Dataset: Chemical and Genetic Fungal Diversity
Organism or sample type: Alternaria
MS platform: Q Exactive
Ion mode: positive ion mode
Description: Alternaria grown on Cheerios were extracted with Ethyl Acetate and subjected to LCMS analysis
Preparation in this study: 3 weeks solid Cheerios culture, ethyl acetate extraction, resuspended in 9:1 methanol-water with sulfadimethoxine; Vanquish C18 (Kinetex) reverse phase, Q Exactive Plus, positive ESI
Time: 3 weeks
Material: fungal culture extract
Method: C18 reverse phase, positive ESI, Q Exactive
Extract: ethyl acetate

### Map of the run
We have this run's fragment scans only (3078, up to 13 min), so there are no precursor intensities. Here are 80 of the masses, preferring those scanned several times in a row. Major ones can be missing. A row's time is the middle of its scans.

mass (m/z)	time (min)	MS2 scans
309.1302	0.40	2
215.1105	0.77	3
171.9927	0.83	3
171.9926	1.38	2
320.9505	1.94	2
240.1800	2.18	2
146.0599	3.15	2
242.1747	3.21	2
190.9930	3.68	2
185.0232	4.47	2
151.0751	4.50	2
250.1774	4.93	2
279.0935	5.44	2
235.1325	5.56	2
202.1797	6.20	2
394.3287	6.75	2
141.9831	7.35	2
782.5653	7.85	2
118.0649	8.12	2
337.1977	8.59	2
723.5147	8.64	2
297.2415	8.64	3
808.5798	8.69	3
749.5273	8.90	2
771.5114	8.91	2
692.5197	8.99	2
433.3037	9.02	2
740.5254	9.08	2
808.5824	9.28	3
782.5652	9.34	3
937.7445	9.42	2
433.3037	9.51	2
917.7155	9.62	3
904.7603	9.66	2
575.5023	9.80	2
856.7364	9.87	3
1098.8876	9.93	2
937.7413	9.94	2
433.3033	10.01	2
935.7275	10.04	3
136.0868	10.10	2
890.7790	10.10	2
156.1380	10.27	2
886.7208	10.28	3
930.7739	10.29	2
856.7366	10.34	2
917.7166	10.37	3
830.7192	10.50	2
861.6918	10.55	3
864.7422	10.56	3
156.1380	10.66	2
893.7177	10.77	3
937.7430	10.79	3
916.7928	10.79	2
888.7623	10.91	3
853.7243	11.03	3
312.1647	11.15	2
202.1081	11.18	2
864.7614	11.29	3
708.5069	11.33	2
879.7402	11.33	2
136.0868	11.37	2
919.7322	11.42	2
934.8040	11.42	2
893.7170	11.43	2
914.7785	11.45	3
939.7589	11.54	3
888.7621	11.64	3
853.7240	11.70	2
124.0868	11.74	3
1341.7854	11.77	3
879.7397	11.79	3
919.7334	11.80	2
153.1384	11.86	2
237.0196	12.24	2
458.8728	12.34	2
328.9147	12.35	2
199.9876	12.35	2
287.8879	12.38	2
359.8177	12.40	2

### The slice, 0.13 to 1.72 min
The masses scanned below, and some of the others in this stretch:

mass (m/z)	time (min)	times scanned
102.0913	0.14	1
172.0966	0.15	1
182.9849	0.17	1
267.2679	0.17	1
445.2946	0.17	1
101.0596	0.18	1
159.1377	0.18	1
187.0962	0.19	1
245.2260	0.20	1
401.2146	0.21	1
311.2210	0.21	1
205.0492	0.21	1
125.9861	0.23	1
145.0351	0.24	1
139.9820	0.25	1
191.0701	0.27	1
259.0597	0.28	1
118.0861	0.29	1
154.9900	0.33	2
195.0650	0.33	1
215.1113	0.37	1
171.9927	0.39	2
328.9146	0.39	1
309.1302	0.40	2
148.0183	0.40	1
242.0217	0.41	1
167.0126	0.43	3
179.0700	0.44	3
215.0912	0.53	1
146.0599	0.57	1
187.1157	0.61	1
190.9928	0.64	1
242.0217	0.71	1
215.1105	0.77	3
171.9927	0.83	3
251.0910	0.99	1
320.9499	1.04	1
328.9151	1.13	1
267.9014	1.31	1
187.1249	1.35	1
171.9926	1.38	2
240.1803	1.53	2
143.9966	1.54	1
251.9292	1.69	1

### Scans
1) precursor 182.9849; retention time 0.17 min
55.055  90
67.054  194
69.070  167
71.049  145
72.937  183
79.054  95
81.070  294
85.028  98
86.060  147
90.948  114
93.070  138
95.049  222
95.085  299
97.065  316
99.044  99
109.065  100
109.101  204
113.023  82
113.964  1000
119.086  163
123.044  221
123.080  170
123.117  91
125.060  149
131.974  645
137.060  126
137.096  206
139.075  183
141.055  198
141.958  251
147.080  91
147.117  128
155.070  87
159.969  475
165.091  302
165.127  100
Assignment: Reads as iron adduct ion (FeC5H7N2O2+). This scan alone may not settle the call.

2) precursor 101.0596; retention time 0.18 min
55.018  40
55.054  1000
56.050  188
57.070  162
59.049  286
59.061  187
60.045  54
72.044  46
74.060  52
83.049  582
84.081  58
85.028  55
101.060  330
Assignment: Precursor loses H2O to 83.049, C2H2O to 59.049, CO2 to 57.070, CH2O2 to 55.054. [M+H]+ of C5H8O2; probably 5-valerolactone, O=C1CCCCO1 or a near isomer. Likely class: Lactones.
Possible structures for C5H8O2 [M+H]+ (probability): 5-valerolactone, O=C1CCCCO1: 25%; Gamma-Valerolactone, CC1CCC(=O)O1: 4%; other: 71%

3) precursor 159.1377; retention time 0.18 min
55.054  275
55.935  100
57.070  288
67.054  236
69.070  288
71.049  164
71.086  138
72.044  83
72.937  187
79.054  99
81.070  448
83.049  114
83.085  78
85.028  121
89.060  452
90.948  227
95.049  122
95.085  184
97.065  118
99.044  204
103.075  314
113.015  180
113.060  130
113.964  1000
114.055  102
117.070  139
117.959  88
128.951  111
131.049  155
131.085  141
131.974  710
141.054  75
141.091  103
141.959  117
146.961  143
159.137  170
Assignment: Precursor loses C4H8 to 103.075. C9H19O2+; most likely C9H18O2 as [M+H]+. No structure assigned.

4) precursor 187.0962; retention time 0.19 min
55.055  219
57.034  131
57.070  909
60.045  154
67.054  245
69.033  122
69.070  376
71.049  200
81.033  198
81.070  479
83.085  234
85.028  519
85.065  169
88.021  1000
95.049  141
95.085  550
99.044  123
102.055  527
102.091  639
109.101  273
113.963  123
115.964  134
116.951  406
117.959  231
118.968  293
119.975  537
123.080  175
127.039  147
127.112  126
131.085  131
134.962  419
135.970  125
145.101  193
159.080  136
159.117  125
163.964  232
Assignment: Precursor loses CH2O2 + H2O to 123.080, C5H8O4 to 55.055. Fragments: 95.085 C7H11+, 85.028 C4H5O2+, 57.070 C4H9+. Ion formula probably C9H15O4+.

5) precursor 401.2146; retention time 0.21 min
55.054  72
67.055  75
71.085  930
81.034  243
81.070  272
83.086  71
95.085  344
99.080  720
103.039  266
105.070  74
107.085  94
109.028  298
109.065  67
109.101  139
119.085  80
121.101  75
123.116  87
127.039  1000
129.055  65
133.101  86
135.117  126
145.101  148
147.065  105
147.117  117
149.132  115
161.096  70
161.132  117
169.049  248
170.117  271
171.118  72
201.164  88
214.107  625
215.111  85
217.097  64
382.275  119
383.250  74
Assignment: Ion formula probably C20H33O8+. This scan alone may not settle the call.

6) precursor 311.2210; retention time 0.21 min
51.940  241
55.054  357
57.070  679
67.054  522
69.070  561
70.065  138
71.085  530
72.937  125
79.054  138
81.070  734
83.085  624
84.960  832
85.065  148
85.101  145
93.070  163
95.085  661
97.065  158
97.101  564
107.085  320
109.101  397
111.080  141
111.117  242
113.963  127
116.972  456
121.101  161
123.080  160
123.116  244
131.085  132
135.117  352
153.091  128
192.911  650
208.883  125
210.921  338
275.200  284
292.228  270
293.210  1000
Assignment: Precursor loses H2O to 293.210, 2 H2O to 275.200. By mass alone: 97.101 C7H13+, 95.085 C7H11+, 83.085 C6H11+, 81.070 C6H9+, 57.070 C4H9+.

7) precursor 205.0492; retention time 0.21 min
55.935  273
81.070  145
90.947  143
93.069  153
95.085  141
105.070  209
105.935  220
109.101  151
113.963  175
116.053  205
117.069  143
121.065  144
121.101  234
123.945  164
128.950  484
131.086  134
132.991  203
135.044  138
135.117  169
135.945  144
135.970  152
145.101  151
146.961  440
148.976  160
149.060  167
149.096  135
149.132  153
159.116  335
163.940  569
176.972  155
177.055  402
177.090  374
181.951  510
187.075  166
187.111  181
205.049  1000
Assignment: Precursor loses CO to 177.055. Ion formula probably C11H9O4+. Some main peaks are unassigned, so the spectrum may be mixed.

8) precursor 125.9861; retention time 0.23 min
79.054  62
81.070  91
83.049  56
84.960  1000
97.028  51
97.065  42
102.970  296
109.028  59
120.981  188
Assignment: Reads as calcium adduct ion (CaC3H4NO2+).

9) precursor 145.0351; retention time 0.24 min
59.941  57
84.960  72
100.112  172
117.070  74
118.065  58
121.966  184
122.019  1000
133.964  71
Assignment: Not annotated.

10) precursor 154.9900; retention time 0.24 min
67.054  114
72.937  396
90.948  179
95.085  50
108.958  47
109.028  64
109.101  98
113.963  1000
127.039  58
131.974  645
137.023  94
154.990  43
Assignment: Reads as inorganic or metal-containing ion.

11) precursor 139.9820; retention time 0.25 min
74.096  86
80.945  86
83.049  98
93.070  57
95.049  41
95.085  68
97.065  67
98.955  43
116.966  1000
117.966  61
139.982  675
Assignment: Not annotated.

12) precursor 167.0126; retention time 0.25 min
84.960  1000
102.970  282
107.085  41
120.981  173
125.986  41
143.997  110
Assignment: Reads as inorganic or metal-containing ion.

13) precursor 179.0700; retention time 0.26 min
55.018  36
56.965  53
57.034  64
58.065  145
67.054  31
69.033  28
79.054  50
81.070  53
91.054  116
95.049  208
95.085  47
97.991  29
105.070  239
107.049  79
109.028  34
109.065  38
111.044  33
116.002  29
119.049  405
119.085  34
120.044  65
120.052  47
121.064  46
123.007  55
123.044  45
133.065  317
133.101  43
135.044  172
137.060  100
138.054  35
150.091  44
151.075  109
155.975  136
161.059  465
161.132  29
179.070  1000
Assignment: Precursor loses H2O to 161.059, CH2O2 to 133.065, C2H4O2 to 119.049, C2H2O3 to 105.070. Fragment formulas: 161.059 C10H9O2+, 133.065 C9H9O+, 119.049 C8H7O+. C10H11O3+; most likely C10H10O3 as [M+H]+. No structure assigned.

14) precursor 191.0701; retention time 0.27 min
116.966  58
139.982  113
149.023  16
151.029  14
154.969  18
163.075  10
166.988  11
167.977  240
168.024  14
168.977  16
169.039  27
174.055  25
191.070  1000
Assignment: Ion formula probably C11H11O3+. This scan alone may not settle the call.

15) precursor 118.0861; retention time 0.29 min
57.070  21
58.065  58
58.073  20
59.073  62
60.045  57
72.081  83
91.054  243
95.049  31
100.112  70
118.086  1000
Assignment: Precursor loses CH2O2 to 72.081, C2H4O2 to 58.065. Assigned ions: 72.081 C4H10N+, 58.065 C3H8N+. Composition C5H12NO2+; not identified further.

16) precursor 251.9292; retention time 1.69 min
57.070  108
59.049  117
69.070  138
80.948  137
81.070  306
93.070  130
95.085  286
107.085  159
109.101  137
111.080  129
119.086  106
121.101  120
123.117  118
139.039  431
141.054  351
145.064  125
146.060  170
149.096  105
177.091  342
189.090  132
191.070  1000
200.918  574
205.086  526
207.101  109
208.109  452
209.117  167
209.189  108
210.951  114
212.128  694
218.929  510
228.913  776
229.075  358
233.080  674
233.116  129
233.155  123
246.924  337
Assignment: Not annotated.

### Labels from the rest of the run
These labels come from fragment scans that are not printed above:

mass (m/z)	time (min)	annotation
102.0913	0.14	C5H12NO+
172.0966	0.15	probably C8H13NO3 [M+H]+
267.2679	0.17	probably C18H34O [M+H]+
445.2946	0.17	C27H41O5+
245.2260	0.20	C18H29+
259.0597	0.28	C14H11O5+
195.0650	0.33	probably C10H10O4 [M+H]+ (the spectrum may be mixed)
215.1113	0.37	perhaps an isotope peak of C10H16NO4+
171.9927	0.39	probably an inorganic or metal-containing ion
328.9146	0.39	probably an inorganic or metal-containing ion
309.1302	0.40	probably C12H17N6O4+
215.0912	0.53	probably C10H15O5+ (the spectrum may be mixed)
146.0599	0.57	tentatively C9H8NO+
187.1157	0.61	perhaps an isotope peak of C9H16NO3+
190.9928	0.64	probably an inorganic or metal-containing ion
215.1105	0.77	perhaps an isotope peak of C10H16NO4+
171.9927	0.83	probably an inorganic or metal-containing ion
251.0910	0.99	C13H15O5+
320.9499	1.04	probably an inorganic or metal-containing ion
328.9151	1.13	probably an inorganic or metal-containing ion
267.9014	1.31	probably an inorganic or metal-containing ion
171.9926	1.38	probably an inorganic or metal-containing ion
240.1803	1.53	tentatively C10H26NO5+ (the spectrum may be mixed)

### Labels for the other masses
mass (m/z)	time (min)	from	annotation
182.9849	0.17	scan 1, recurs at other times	probably an iron adduct ion (perhaps background, or a peak's tail)
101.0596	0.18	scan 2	likely 5-valerolactone or an isomer, C5H8O2 [M+H]+
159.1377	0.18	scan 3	probably C9H18O2 [M+H]+
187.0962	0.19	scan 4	tentatively C9H15O4+
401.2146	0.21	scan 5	tentatively C20H33O8+
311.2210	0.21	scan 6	not assigned
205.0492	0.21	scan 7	tentatively C11H9O4+ (the spectrum may be mixed)
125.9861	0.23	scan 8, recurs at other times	probably a calcium adduct ion (perhaps background, or a peak's tail)
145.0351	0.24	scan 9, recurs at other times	not assigned (perhaps background, or a peak's tail)
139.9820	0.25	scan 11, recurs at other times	not assigned (perhaps background, or a peak's tail)
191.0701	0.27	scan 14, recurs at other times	tentatively C11H11O3+ (perhaps background, or a peak's tail)
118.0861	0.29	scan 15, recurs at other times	probably C5H12NO2+ (perhaps background, or a peak's tail)
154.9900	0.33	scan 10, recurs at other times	probably an inorganic or metal-containing ion (perhaps background, or a peak's tail)
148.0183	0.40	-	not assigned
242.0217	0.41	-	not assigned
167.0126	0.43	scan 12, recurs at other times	probably an inorganic or metal-containing ion (perhaps background, or a peak's tail)
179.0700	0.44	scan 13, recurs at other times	probably C10H10O3 [M+H]+ (perhaps background, or a peak's tail)
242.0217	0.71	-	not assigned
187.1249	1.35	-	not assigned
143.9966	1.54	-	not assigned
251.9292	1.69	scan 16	not assigned